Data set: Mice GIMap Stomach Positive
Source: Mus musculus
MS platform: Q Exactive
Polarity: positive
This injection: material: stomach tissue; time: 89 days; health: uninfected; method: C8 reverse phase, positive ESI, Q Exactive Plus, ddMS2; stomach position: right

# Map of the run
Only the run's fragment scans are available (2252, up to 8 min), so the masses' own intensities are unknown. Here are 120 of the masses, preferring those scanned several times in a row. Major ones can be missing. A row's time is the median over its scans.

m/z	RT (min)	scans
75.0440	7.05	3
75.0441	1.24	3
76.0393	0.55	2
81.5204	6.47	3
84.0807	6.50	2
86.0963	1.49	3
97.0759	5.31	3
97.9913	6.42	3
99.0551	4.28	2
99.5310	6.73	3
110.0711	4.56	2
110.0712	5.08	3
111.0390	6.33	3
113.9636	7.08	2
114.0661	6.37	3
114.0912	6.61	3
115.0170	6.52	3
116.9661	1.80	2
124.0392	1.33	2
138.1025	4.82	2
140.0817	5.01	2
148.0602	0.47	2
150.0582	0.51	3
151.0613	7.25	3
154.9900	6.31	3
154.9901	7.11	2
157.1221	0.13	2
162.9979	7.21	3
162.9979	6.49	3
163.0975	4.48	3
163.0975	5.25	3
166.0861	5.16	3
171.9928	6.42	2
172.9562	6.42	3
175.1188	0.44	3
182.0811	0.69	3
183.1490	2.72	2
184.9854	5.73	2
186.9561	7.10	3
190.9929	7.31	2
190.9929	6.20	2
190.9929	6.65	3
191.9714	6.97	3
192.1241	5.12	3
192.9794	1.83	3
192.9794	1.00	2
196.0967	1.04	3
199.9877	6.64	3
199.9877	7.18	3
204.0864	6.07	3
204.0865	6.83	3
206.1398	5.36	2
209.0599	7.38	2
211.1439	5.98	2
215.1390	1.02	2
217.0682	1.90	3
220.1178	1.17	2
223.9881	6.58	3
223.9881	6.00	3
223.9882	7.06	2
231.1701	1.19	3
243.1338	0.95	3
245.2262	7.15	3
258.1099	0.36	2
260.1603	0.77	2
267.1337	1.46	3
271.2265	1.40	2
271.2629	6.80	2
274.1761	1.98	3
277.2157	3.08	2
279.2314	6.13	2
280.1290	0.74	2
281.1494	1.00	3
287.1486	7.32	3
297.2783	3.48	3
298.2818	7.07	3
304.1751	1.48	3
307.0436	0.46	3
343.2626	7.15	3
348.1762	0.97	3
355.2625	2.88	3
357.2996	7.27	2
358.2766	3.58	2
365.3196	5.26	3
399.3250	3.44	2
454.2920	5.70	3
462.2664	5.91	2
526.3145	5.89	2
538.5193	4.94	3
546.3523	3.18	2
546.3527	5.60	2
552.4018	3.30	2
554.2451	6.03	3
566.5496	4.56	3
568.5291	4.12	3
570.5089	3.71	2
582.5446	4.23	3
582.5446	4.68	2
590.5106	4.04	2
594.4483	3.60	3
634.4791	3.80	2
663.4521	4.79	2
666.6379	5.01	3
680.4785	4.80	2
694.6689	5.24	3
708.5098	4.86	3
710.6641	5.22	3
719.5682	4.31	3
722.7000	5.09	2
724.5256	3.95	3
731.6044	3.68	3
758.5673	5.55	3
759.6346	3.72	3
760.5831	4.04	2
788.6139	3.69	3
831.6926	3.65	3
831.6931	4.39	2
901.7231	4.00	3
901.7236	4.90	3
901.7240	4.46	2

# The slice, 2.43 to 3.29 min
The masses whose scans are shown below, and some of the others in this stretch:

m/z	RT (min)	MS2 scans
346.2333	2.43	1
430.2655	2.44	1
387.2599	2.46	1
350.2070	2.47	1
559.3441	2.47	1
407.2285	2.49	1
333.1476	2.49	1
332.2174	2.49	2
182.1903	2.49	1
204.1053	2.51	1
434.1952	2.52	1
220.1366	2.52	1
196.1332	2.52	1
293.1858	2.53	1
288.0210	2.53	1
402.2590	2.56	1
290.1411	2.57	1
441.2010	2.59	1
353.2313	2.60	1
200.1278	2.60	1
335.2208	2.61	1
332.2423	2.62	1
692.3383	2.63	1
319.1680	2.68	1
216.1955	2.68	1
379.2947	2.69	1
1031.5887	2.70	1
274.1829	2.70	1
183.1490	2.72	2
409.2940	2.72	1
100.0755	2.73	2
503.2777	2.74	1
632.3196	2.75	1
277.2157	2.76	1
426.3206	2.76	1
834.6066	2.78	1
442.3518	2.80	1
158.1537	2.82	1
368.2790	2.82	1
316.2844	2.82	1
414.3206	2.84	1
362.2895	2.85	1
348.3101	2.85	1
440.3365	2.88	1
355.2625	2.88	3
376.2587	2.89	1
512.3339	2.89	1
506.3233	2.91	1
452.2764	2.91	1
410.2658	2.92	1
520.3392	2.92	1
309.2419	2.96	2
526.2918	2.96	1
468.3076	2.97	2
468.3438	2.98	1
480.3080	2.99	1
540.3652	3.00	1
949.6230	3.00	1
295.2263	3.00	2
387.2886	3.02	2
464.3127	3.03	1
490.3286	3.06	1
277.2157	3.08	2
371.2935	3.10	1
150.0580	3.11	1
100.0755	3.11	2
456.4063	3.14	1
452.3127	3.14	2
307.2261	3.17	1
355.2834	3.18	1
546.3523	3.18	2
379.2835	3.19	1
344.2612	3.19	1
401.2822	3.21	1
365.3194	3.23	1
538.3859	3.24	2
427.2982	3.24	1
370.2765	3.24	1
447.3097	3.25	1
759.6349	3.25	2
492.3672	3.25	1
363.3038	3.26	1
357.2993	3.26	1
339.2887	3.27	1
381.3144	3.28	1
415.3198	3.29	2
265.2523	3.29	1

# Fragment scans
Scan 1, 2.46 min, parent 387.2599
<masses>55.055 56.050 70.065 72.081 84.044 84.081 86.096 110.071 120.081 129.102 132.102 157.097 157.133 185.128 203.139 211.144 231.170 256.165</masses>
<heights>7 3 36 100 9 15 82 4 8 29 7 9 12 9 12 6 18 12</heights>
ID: Ion C18H35N4O5+, likely [M+H]+ of C18H34N4O5; structure open. Estimated probability 0.98. Likely class: Polypeptides.
Annotated peaks: 55.055: C4H7+; 70.065: C4H8N+; 72.081: C4H10N+; 84.044: C4H6NO+; 84.081: C5H10N+; 86.096: C5H12N+; 110.071: C5H8N3+; 120.081: C8H10N+; 129.102: C6H13N2O+; 132.102: C6H14NO2+; 157.097: C7H13N2O2+; 157.133: C8H17N2O+; 185.128: C9H17N2O2+; 203.139: C9H19N2O3+; 211.144: C11H19N2O2+; 231.170: C11H23N2O3+; 256.165: C12H22N3O3+
Possible structures for C18H34N4O5 [M+H]+ (probability): CCC(C)C(NC(=O)C(NC(=O)C(NC(=O)CN)C(C)C)C(C)C)C(=O)O (in silico) (0.08); CC(C)CC(NC(=O)C(NC(=O)C(NC(=O)CN)C(C)C)C(C)C)C(=O)O (in silico) (0.03); none of these (0.89)

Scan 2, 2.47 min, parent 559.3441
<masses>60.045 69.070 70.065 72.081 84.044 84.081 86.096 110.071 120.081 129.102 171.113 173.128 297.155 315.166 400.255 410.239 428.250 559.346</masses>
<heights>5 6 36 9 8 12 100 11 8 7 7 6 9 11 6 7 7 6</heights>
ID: Ion C25H47N6O8+, likely [M+H]+ of C25H46N6O8; structure open. Estimated probability 0.91.
Annotated peaks: 60.045: C2H6NO+; 69.070: C5H9+; 70.065: C4H8N+; 72.081: C4H10N+; 84.044: C4H6NO+; 84.081: C5H10N+; 86.096: C5H12N+; 110.071: C5H8N3+; 120.081: C8H10N+; 129.102: C6H13N2O+; 171.113: C8H15N2O2+; 173.128: C8H17N2O2+; 297.155: C13H21N4O4+; 315.166: C13H23N4O5+; 400.255: C18H34N5O5+; 410.239: C19H32N5O5+; 428.250: C19H34N5O6+; 559.346: C25H47N6O8+ (precursor)

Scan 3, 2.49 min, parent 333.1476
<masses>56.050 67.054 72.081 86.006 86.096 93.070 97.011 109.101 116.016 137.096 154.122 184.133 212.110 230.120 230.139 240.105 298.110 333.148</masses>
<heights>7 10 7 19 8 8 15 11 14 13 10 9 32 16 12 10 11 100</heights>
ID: Tentative composition C14H25N2O5S+. Estimated probability 0.84.
Annotated peaks: 56.050: C3H6N+; 67.054: C5H7+; 72.081: C4H10N+; 86.006: C3H4NS+; 86.096: C5H12N+; 93.070: C7H9+; 97.011: C5H5S+; 109.101: C8H13+; 116.016: C4H6NOS+; 137.096: C9H13O+; 154.122: C9H16NO+; 184.133: C10H18NO2+; 212.110: C11H18NOS+; 230.120: C11H20NO2S+; 230.139: C11H20NO4+; 240.105: C12H18NO2S+; 298.110: C14H20NO4S+; 333.148: C14H25N2O5S+ (precursor)

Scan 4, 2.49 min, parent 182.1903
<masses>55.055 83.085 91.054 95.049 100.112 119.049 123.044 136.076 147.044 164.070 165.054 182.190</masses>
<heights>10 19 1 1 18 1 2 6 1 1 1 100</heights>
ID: Composition C12H24N+; not identified further. Estimated probability 1.00. Likely class: Organonitrogen compounds.
Annotated peaks: 55.055: C4H7+; 83.085: C6H11+; 100.112: C6H14N+; 182.190: C12H24N+ (precursor)

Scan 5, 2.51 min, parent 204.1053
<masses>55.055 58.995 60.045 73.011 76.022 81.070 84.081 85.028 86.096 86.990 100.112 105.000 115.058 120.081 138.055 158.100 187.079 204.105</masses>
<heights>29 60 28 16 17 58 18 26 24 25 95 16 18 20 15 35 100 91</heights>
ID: Composition C9H18NO2S+; not identified further. Estimated probability 1.00. Likely class: Carboxylic acids and derivatives.
Annotated peaks: 55.055: C4H7+; 58.995: C2H3S+; 60.045: C2H6NO+; 73.011: C3H5S+; 76.022: C2H6NS+; 81.070: C6H9+; 84.081: C5H10N+; 85.028: C4H5O2+; 86.096: C5H12N+; 86.990: C3H3OS+; 100.112: C6H14N+; 105.000: C3H5O2S+; 115.058: C6H11S+; 120.081: C8H10N+; 158.100: C8H16NS+; 187.079: C9H15O2S+; 204.105: C9H18NO2S+ (precursor)

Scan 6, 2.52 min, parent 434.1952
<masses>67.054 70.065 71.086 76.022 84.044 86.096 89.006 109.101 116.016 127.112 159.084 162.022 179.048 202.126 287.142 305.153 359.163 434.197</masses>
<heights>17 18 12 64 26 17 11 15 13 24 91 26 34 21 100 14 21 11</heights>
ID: Ion C18H32N3O7S+, likely [M+H]+ of C18H31N3O7S; structure open. Estimated probability 0.96. Likely class: Carboxylic acids and derivatives.
Annotated peaks: 67.054: C5H7+; 70.065: C4H8N+; 71.086: C5H11+; 76.022: C2H6NS+; 84.044: C4H6NO+; 86.096: C5H12N+; 89.006: C3H5OS+; 109.101: C8H13+; 116.016: C4H6NOS+; 127.112: C8H15O+; 159.084: C8H15OS+; 162.022: C5H8NO3S+; 202.126: C10H20NOS+; 287.142: C13H23N2O3S+; 305.153: C13H25N2O4S+; 359.163: C16H27N2O5S+; 434.197: C18H32N3O7S+ (precursor)
Possible structures for C18H31N3O7S [M+H]+ (probability): CCCCCC(=O)CCSCC(NC(=O)CCC(N)C(=O)O)C(=O)NCC(=O)O (in silico) (0.21); none of these (0.79)

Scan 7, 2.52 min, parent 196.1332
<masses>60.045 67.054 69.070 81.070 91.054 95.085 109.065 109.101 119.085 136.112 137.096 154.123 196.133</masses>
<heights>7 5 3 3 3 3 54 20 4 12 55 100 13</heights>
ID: Composition C11H18NO2+; not identified further. Estimated probability 1.00.
Annotated peaks: 60.045: C2H6NO+; 67.054: C5H7+; 109.065: C7H9O+; 109.101: C8H13+; 136.112: C9H14N+; 137.096: C9H13O+; 154.123: C9H16NO+; 196.133: C11H18NO2+ (precursor)

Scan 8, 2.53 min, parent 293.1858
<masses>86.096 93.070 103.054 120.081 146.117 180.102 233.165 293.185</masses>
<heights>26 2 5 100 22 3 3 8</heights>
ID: Ion C16H25N2O3+, likely [M+H]+ of C16H24N2O3; structure open. Estimated probability 1.00. Likely class: Carboxylic acids and derivatives.
Annotated peaks: 86.096: C5H12N+; 103.054: C8H7+; 120.081: C8H10N+; 146.117: C7H16NO2+; 293.185: C16H25N2O3+ (precursor)
Possible structures for C16H24N2O3 [M+H]+ (probability): COC(=O)C(CC(C)C)NC(=O)C(N)Cc1ccccc1 (0.46); COC(=O)C(Cc1ccccc1)NC(=O)C(N)CC(C)C (0.07); CCC(C)C(NC(=O)C(N)Cc1ccccc1)C(=O)OC (in silico) (0.03); none of these (0.44)

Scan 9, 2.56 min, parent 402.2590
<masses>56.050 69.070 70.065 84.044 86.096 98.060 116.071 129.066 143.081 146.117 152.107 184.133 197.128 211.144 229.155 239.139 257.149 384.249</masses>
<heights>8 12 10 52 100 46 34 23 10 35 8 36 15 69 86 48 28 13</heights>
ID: Ion C19H36N3O6+, likely [M+H]+ of C19H35N3O6; structure open. Estimated probability 0.99. Likely class: Polypeptides.
Annotated peaks: 56.050: C3H6N+; 69.070: C5H9+; 70.065: C4H8N+; 84.044: C4H6NO+; 86.096: C5H12N+; 98.060: C5H8NO+; 116.071: C5H10NO2+; 129.066: C5H9N2O2+; 143.081: C6H11N2O2+; 146.117: C7H16NO2+; 152.107: C9H14NO+; 184.133: C10H18NO2+; 197.128: C10H17N2O2+; 211.144: C11H19N2O2+; 229.155: C11H21N2O3+; 239.139: C12H19N2O3+; 257.149: C12H21N2O4+; 384.249: C19H34N3O5+

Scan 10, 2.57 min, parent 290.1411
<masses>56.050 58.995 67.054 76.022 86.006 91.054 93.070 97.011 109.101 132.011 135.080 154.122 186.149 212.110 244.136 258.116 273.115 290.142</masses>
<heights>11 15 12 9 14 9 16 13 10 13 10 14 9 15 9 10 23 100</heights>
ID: Ion C13H24NO4S+, likely [M+H]+ of C13H23NO4S; structure open. Estimated probability 0.99. Likely class: Carboxylic acids and derivatives.
Annotated peaks: 56.050: C3H6N+; 58.995: C2H3S+; 67.054: C5H7+; 76.022: C2H6NS+; 86.006: C3H4NS+; 91.054: C7H7+; 93.070: C7H9+; 97.011: C5H5S+; 109.101: C8H13+; 132.011: C4H6NO2S+; 135.080: C9H11O+; 154.122: C9H16NO+; 186.149: C10H20NO2+; 212.110: C11H18NOS+; 244.136: C12H22NO2S+; 258.116: C12H20NO3S+; 273.115: C13H21O4S+; 290.142: C13H24NO4S+ (precursor)
Possible structures for C13H23NO4S [M+H]+ (probability): COC(=O)CCCCCCCC1NC(C(=O)O)CS1 (in silico) (0.19); none of these (0.81)

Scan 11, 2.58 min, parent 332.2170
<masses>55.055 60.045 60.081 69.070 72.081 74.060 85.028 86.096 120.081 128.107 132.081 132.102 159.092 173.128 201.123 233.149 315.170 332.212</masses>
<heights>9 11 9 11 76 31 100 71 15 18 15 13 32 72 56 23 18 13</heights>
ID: Ion C15H30N3O5+, likely [M+H]+ of C15H29N3O5; structure open. Estimated probability 0.97.
Annotated peaks: 55.055: C4H7+; 60.045: C2H6NO+; 60.081: C3H10N+; 69.070: C5H9+; 72.081: C4H10N+; 74.060: C3H8NO+; 85.028: C4H5O2+; 86.096: C5H12N+; 120.081: C8H10N+; 128.107: C7H14NO+; 132.081: C9H10N+; 132.102: C6H14NO2+; 159.092: C10H11N2+; 173.128: C8H17N2O2+; 201.123: C9H17N2O3+; 233.149: C10H21N2O4+
Possible structures for C15H29N3O5 [M+H]+ (probability): Val-Thr-Ile, CCC(C)C(NC(=O)C(NC(=O)C(N)C(C)C)C(C)O)C(=O)O (0.07); Ser-Ile-Leu, CCC(C)C(NC(=O)C(N)CO)C(=O)NC(CC(C)C)C(=O)O (0.04); Thr-Val-Leu, CC(C)CC(NC(=O)C(NC(=O)C(N)C(C)O)C(C)C)C(=O)O (0.03); none of these (0.86)

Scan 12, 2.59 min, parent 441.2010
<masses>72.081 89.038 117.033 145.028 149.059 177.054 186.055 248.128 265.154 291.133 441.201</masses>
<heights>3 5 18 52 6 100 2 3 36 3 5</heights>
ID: Level 3: C24H28N2O6 | [M+H]+ | Diferuloyl putrescine or isomer | COc1cc(C=CC(=O)NCCCCNC(=O)C=Cc2ccc(O)c(OC)c2)ccc1O. Compound class: Benzenoids / Phenols.
Annotated peaks: 117.033: C8H5O+; 145.028: C9H5O2+; 149.059: C9H9O2+; 177.054: C10H9O3+; 248.128: C14H18NO3+; 265.154: C14H21N2O3+; 291.133: C15H19N2O4+; 441.201: C24H29N2O6+ (precursor)

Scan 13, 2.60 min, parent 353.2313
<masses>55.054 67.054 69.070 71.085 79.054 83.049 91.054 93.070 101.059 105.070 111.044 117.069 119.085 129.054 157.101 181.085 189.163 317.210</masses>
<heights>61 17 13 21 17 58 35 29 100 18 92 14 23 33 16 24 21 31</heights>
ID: Composition C20H33O5+; not identified further. Estimated probability 1.00.
Annotated peaks: 55.054: C4H7+; 67.054: C5H7+; 69.070: C5H9+; 71.085: C5H11+; 79.054: C6H7+; 83.049: C5H7O+; 91.054: C7H7+; 93.070: C7H9+; 101.059: C5H9O2+; 105.070: C8H9+; 111.044: C6H7O2+; 117.069: C9H9+; 119.085: C9H11+; 129.054: C6H9O3+; 157.101: C12H13+; 181.085: C10H13O3+; 189.163: C14H21+; 317.210: C20H29O3+

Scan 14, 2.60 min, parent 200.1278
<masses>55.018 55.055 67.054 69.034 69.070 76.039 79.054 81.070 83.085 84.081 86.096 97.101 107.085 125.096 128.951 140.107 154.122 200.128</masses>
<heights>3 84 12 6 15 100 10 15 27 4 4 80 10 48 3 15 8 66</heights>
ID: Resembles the [M+H-H2O]+ spectrum of 3-hydroxynonanoyl glycine (CCCCCCC(O)CC(=O)NCC(=O)O, m/z 214.1438); the precursor differs by -CH2. That gives C10H18NO3+. The scaffold is a hypothesis.
Annotated peaks: 55.018: C3H3O+; 55.055: C4H7+; 67.054: C5H7+; 69.034: C4H5O+; 69.070: C5H9+; 76.039: C2H6NO2+; 79.054: C6H7+; 81.070: C6H9+; 83.085: C6H11+; 86.096: C5H12N+; 97.101: C7H13+; 107.085: C8H11+; 125.096: C8H13O+; 154.122: C9H16NO+; 200.128: C10H18NO3+ (precursor)

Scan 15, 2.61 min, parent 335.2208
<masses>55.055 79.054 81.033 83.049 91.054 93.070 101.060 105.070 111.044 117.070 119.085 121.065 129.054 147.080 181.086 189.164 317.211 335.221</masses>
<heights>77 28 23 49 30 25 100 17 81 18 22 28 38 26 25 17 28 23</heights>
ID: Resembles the [M+H]+ spectrum of a known compound (CCC=CCC(O)C=CC1C(O)CC2OC(=CCCCC(=O)O)CC21, m/z 351.2166); the precursor differs by -O. That gives C20H30O4 ([M+H]+). Reads as one oxygen fewer (a deoxy form). The link is tentative.
Annotated peaks: 55.055: C4H7+; 79.054: C6H7+; 83.049: C5H7O+; 91.054: C7H7+; 93.070: C7H9+; 101.060: C5H9O2+; 105.070: C8H9+; 111.044: C6H7O2+; 117.070: C9H9+; 119.085: C9H11+; 121.065: C8H9O+; 129.054: C6H9O3+; 147.080: C10H11O+; 181.086: C10H13O3+; 317.211: C20H29O3+; 335.221: C20H31O4+ (precursor)

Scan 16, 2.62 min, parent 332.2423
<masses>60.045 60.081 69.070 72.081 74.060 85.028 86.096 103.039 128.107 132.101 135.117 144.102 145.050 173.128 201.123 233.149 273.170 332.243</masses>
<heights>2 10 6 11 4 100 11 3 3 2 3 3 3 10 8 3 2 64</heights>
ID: CAR 10:0;O, C17H33NO5, [M+H]+; acylcarnitine by its class-specific fragments.
Annotated peaks: 60.081: C3H10N+; 69.070: C5H9+; 72.081: C4H10N+; 74.060: C3H8NO+; 85.028: C4H5O2+; 86.096: C5H12N+; 332.243: C17H34NO5+ (precursor)

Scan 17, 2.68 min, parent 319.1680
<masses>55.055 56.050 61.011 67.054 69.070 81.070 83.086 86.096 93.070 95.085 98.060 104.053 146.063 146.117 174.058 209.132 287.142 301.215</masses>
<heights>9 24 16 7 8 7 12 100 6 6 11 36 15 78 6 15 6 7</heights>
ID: Ion C14H27N2O4S+, likely [M+H]+ of C14H26N2O4S; structure open. Estimated probability 0.95. Likely class: Carboxylic acids and derivatives.
Annotated peaks: 55.055: C4H7+; 56.050: C3H6N+; 61.011: C2H5S+; 67.054: C5H7+; 69.070: C5H9+; 81.070: C6H9+; 83.086: C6H11+; 86.096: C5H12N+; 93.070: C7H9+; 95.085: C7H11+; 98.060: C5H8NO+; 104.053: C4H10NS+; 146.063: C6H12NOS+; 146.117: C7H16NO2+; 174.058: C7H12NO2S+; 209.132: C8H21N2O2S+; 287.142: C13H23N2O3S+
Possible structures for C14H26N2O4S [M+H]+ (probability): COC(=O)C(CC(C)C)NC(=O)C(CCSC)NC(C)=O (in silico) (0.20); none of these (0.80)

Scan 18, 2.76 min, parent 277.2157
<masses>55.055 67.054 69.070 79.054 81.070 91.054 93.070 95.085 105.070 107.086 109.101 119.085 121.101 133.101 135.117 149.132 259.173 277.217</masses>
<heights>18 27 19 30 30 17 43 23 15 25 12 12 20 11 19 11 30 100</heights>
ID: [M+H]+ of FA 18:4, C18H28O2; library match, given at the level the spectrum supports. Compound class: fatty acid.
Annotated peaks: 55.055: C4H7+; 67.054: C5H7+; 69.070: C5H9+; 79.054: C6H7+; 81.070: C6H9+; 91.054: C7H7+; 93.070: C7H9+; 95.085: C7H11+; 105.070: C8H9+; 107.086: C8H11+; 109.101: C8H13+; 119.085: C9H11+; 121.101: C9H13+; 133.101: C10H13+; 135.117: C10H15+; 149.132: C11H17+; 277.217: C18H29O2+ (precursor)

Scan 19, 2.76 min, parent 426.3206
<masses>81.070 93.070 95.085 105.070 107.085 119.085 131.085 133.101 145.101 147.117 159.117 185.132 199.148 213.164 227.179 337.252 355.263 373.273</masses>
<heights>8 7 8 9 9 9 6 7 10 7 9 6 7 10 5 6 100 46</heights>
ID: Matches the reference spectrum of cholic acid. Formula C24H40O5, ion [M+NH4]+, structure CC(CCC(=O)O)C1CCC2C3C(O)CC4CC(O)CCC4(C)C3CC(O)C12C. Class: Steroids and steroid derivatives.
Annotated peaks: 81.070: C6H9+; 93.070: C7H9+; 95.085: C7H11+; 105.070: C8H9+; 107.085: C8H11+; 119.085: C9H11+; 131.085: C10H11+; 133.101: C10H13+; 145.101: C11H13+; 147.117: C11H15+; 159.117: C12H15+; 185.132: C14H17+; 199.148: C15H19+; 213.164: C16H21+; 227.179: C17H23+; 337.252: C24H33O+; 355.263: C24H35O2+; 373.273: C24H37O3+

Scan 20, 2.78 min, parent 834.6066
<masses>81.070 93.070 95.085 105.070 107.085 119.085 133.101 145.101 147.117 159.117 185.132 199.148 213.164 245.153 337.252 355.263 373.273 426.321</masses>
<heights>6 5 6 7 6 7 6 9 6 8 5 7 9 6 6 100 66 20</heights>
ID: Comes out with scan 19, and the two masses fit one molecule, C24H40O5, as [M+NH4]+ there and [2M+NH4]+ here. That would make the ion C48H84NO10+.
Annotated peaks: 81.070: C6H9+; 93.070: C7H9+; 95.085: C7H11+; 105.070: C8H9+; 107.085: C8H11+; 119.085: C9H11+; 133.101: C10H13+; 145.101: C11H13+; 147.117: C11H15+; 159.117: C12H15+; 185.132: C14H17+; 199.148: C15H19+; 213.164: C16H21+; 245.153: C16H21O2+; 337.252: C24H33O+; 355.263: C24H35O2+; 373.273: C24H37O3+; 426.321: C24H44NO5+

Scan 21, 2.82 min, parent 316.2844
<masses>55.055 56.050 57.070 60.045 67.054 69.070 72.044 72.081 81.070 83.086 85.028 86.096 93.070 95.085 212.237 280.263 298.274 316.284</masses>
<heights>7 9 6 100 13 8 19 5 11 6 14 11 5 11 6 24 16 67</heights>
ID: Composition C18H38NO3+; not identified further. Estimated probability 0.99.
Annotated peaks: 55.055: C4H7+; 56.050: C3H6N+; 57.070: C4H9+; 60.045: C2H6NO+; 67.054: C5H7+; 69.070: C5H9+; 72.044: C3H6NO+; 72.081: C4H10N+; 81.070: C6H9+; 83.086: C6H11+; 85.028: C4H5O2+; 86.096: C5H12N+; 93.070: C7H9+; 95.085: C7H11+; 212.237: C14H30N+; 280.263: C18H34NO+; 298.274: C18H36NO2+; 316.284: C18H38NO3+ (precursor)

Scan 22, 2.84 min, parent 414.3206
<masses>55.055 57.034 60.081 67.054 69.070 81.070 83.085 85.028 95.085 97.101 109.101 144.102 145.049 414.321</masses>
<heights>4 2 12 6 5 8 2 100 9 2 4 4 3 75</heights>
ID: Lipid: CAR 16:1;O (C23H43NO5, [M+H]+).
Annotated peaks: 60.081: C3H10N+; 67.054: C5H7+; 69.070: C5H9+; 81.070: C6H9+; 85.028: C4H5O2+; 95.085: C7H11+; 109.101: C8H13+; 414.321: C23H44NO5+ (precursor)

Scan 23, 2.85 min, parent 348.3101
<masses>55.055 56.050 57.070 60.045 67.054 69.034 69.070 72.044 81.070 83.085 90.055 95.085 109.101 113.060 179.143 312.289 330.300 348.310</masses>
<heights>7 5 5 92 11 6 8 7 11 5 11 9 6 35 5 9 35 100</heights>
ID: Ion C19H42NO4+, likely [M+H]+ of C19H41NO4; structure open. Estimated probability 0.98.
Annotated peaks: 55.055: C4H7+; 56.050: C3H6N+; 57.070: C4H9+; 60.045: C2H6NO+; 67.054: C5H7+; 69.034: C4H5O+; 69.070: C5H9+; 72.044: C3H6NO+; 81.070: C6H9+; 83.085: C6H11+; 90.055: C3H8NO2+; 95.085: C7H11+; 109.101: C8H13+; 113.060: C6H9O2+; 179.143: C12H19O+; 312.289: C19H38NO2+; 330.300: C19H40NO3+; 348.310: C19H42NO4+ (precursor)

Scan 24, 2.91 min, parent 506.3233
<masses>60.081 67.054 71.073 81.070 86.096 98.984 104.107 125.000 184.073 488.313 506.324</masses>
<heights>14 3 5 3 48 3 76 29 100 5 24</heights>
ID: Fragments are those of a lysophosphatidylcholine. Mass fits LPC 17:2, C25H48NO7P, as [M+H]+. The chain is known only by its carbons and double bonds.
Annotated peaks: 60.081: C3H10N+; 86.096: C5H12N+; 104.107: C5H14NO+; 125.000: C2H6O4P+; 184.073: C5H15NO4P+; 488.313: C25H47NO6P+; 506.324: C25H49NO7P+ (precursor)

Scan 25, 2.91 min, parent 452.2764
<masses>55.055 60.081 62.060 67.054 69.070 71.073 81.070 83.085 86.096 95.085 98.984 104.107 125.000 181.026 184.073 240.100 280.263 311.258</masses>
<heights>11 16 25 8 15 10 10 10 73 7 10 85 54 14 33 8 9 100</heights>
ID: Comes out with scan 22, and together they fit one molecule, C23H43NO5, as [M+H]+ there and [M+K]+ here. From this scan alone: Composition C21H43NO7P+; not identified further. Estimated probability 0.99. Likely class: Glycerophospholipids.
Annotated peaks: 55.055: C4H7+; 60.081: C3H10N+; 62.060: C2H8NO+; 67.054: C5H7+; 69.070: C5H9+; 81.070: C6H9+; 83.085: C6H11+; 86.096: C5H12N+; 95.085: C7H11+; 98.984: H4O4P+; 104.107: C5H14NO+; 125.000: C2H6O4P+; 181.026: C5H10O5P+; 184.073: C5H15NO4P+; 240.100: C8H19NO5P+; 280.263: C18H34NO+; 311.258: C19H35O3+

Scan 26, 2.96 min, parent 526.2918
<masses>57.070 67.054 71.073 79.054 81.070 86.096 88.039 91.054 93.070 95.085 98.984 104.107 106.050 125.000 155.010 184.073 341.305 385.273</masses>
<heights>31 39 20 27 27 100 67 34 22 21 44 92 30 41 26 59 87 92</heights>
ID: Composition C27H45NO7P+; not identified further. Estimated probability 0.91. Likely class: Glycerophospholipids.
Annotated peaks: 57.070: C4H9+; 67.054: C5H7+; 79.054: C6H7+; 81.070: C6H9+; 86.096: C5H12N+; 88.039: C3H6NO2+; 91.054: C7H7+; 93.070: C7H9+; 95.085: C7H11+; 98.984: H4O4P+; 104.107: C5H14NO+; 106.050: C3H8NO3+; 125.000: C2H6O4P+; 155.010: C3H8O5P+; 184.073: C5H15NO4P+; 341.305: C21H41O3+; 385.273: C25H37O3+

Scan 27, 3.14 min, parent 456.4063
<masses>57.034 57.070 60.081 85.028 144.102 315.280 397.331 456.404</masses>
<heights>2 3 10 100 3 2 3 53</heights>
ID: Composition C27H54NO4+; not identified further. Estimated probability 1.00. Likely class: Fatty Acyls.
Annotated peaks: 60.081: C3H10N+; 85.028: C4H5O2+; 456.404: C27H54NO4+ (precursor)

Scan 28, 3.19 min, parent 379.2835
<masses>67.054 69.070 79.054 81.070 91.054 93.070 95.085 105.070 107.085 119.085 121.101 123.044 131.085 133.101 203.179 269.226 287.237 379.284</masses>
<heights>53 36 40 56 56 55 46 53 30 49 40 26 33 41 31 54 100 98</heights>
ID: Composition C23H39O4+; not identified further. Estimated probability 1.00. Likely class: Glycerolipids.
Annotated peaks: 67.054: C5H7+; 69.070: C5H9+; 79.054: C6H7+; 81.070: C6H9+; 91.054: C7H7+; 93.070: C7H9+; 95.085: C7H11+; 105.070: C8H9+; 107.085: C8H11+; 119.085: C9H11+; 121.101: C9H13+; 123.044: C7H7O2+; 131.085: C10H11+; 133.101: C10H13+; 203.179: C15H23+; 269.226: C20H29+; 287.237: C20H31O+; 379.284: C23H39O4+ (precursor)

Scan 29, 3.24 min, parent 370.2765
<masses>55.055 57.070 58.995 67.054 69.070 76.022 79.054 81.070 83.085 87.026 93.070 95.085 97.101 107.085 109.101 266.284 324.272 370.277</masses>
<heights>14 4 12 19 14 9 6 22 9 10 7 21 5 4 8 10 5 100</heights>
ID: Tentative composition C21H40NO2S+. Estimated probability 0.66.
Annotated peaks: 55.055: C4H7+; 57.070: C4H9+; 58.995: C2H3S+; 67.054: C5H7+; 69.070: C5H9+; 76.022: C2H6NS+; 79.054: C6H7+; 81.070: C6H9+; 83.085: C6H11+; 87.026: C4H7S+; 93.070: C7H9+; 95.085: C7H11+; 97.101: C7H13+; 107.085: C8H11+; 109.101: C8H13+; 266.284: C18H36N+; 324.272: C20H38NS+; 370.277: C21H40NO2S+ (precursor)
Possible structures for C21H39NO2S [M+H]+ (probability): CCCCCCCCC=CCCCCCCCC1NC(C(=O)O)CS1 (in silico) (0.16); none of these (0.84)

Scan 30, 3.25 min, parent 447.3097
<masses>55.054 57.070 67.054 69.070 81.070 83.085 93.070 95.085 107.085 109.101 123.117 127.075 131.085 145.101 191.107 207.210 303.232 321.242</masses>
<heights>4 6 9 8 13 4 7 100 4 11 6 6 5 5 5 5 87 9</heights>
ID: Composition C27H43O5+; not identified further. Estimated probability 0.96.
Annotated peaks: 55.054: C4H7+; 57.070: C4H9+; 67.054: C5H7+; 69.070: C5H9+; 81.070: C6H9+; 83.085: C6H11+; 93.070: C7H9+; 95.085: C7H11+; 107.085: C8H11+; 109.101: C8H13+; 123.117: C9H15+; 127.075: C7H11O2+; 131.085: C10H11+; 145.101: C11H13+; 191.107: C12H15O2+; 207.210: C15H27+; 303.232: C20H31O2+; 321.242: C20H33O3+

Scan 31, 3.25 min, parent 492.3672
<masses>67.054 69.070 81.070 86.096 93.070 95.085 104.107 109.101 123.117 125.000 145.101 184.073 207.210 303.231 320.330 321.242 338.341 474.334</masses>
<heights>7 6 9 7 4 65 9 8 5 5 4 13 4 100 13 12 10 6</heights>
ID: Tentative composition C29H50NO5+. Estimated probability 0.77.
Annotated peaks: 67.054: C5H7+; 69.070: C5H9+; 81.070: C6H9+; 86.096: C5H12N+; 93.070: C7H9+; 95.085: C7H11+; 104.107: C5H14NO+; 109.101: C8H13+; 123.117: C9H15+; 207.210: C15H27+; 303.231: C20H31O2+; 320.330: C22H42N+; 321.242: C20H33O3+; 338.341: C22H44NO+

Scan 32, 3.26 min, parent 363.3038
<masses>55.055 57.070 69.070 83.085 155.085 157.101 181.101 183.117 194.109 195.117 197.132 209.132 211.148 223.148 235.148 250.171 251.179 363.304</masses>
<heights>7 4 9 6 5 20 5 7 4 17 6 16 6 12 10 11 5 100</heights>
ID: Composition C27H39+; not identified further. Estimated probability 0.91.
Annotated peaks: 55.055: C4H7+; 57.070: C4H9+; 69.070: C5H9+; 83.085: C6H11+; 155.085: C12H11+; 157.101: C12H13+; 181.101: C14H13+; 183.117: C14H15+; 194.109: C15H14+•; 195.117: C15H15+; 197.132: C15H17+; 209.132: C16H17+; 211.148: C16H19+; 223.148: C17H19+; 235.148: C18H19+; 250.171: C19H22+•; 251.179: C19H23+; 363.304: C27H39+ (precursor)

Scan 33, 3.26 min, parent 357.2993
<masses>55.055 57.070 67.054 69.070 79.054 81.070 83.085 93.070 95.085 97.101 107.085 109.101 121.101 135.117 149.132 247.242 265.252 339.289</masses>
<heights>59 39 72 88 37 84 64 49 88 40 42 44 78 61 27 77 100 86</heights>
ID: Lipid MG 18:1 (C21H40O4, [M+H]+); chains and positions are not fixed. Estimated probability 0.98.
Annotated peaks: 55.055: C4H7+; 57.070: C4H9+; 67.054: C5H7+; 69.070: C5H9+; 79.054: C6H7+; 81.070: C6H9+; 83.085: C6H11+; 93.070: C7H9+; 95.085: C7H11+; 97.101: C7H13+; 107.085: C8H11+; 109.101: C8H13+; 121.101: C9H13+; 135.117: C10H15+; 149.132: C11H17+; 247.242: C18H31+; 265.252: C18H33O+; 339.289: C21H39O3+

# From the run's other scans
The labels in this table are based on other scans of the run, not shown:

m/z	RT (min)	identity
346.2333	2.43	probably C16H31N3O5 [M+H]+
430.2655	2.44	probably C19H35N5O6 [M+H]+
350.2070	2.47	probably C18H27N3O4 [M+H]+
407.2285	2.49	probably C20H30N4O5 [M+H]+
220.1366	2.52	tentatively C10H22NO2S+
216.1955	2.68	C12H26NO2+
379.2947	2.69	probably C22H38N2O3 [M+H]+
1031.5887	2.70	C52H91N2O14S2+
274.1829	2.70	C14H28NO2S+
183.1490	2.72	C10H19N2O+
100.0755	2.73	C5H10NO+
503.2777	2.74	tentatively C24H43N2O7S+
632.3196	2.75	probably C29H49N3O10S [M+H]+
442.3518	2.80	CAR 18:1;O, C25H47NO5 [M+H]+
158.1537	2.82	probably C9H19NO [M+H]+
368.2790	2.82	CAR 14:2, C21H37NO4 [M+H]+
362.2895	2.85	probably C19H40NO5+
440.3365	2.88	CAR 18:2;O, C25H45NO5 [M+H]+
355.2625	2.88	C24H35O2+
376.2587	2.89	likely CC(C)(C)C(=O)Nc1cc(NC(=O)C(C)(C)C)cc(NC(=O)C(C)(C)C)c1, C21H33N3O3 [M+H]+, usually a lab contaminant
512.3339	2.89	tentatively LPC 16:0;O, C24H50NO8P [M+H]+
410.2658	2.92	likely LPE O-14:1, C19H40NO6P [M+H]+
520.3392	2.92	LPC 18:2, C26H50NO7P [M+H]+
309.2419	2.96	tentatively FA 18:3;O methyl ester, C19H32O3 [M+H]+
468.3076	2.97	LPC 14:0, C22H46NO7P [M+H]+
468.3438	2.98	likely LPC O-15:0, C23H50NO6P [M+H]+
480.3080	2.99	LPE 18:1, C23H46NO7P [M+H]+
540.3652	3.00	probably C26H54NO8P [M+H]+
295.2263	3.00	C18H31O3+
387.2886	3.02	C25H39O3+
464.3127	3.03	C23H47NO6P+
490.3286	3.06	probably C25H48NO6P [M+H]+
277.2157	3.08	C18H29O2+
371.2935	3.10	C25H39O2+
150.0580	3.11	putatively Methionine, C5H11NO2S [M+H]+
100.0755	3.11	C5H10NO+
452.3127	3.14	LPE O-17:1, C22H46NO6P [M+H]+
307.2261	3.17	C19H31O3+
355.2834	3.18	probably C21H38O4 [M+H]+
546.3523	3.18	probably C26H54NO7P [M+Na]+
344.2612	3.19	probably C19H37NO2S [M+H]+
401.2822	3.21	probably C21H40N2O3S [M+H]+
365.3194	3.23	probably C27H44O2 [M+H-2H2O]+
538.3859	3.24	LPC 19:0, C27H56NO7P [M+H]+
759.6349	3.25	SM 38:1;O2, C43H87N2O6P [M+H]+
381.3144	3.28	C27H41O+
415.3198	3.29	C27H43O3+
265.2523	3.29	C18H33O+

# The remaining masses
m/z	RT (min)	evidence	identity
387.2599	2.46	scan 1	probably C18H34N4O5 [M+H]+
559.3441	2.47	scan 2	probably C25H46N6O8 [M+H]+
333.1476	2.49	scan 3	tentatively C14H25N2O5S+
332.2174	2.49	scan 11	probably C15H29N3O5 [M+H]+
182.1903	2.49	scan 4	C12H24N+
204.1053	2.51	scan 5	C9H18NO2S+
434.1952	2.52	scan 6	probably C18H31N3O7S [M+H]+
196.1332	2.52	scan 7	C11H18NO2+
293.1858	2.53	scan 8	probably C16H24N2O3 [M+H]+
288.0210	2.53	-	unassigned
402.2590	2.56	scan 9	probably C19H35N3O6 [M+H]+
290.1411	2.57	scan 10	probably C13H23NO4S [M+H]+
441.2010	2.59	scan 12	tentatively Diferuloyl putrescine or an isomer, C24H28N2O6 [M+H]+
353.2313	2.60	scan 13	C20H33O5+
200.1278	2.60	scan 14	C10H18NO3+
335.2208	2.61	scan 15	probably C20H30O4 [M+H]+
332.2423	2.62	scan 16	CAR 10:0;O, C17H33NO5 [M+H]+
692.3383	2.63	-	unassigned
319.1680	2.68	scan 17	probably C14H26N2O4S [M+H]+
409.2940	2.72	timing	probably [M+H]+ of the molecule that gives 426.3206 (putatively cholic acid)
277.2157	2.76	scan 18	putatively FA 18:4, C18H28O2 [M+H]+
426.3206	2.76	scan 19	putatively cholic acid, C24H40O5 [M+NH4]+
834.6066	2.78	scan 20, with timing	probably [2M+NH4]+ of the molecule that gives 426.3206 (putatively cholic acid)
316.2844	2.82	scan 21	C18H38NO3+
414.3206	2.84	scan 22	CAR 16:1;O, C23H43NO5 [M+H]+
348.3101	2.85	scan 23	probably C19H41NO4 [M+H]+
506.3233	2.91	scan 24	LPC 17:2, C25H48NO7P [M+H]+
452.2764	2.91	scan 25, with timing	C21H43NO7P+, though it may just be [M+K]+ of the molecule that gives 414.3206 (CAR 16:1;O)
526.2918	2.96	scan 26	C27H45NO7P+
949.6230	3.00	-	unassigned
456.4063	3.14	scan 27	C27H54NO4+
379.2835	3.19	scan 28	C23H39O4+
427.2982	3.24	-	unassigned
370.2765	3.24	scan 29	tentatively C21H40NO2S+
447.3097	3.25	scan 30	C27H43O5+
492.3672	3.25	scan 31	tentatively C29H50NO5+
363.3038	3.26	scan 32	C27H39+
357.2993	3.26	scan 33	MG 18:1, C21H40O4 [M+H]+
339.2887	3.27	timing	probably [M+H-H2O]+ of the molecule that gives 357.2993 (MG 18:1)

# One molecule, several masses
- At 2.76 min, 3 masses probably come from one molecule, putatively cholic acid (C24H40O5): 426.3206 [M+NH4]+, 409.2940 [M+H]+ and 834.6066 [2M+NH4]+.
- At 3.26 min, 2 masses probably come from one molecule, MG 18:1 (C21H40O4): 357.2993 [M+H]+ and 339.2887 [M+H-H2O]+.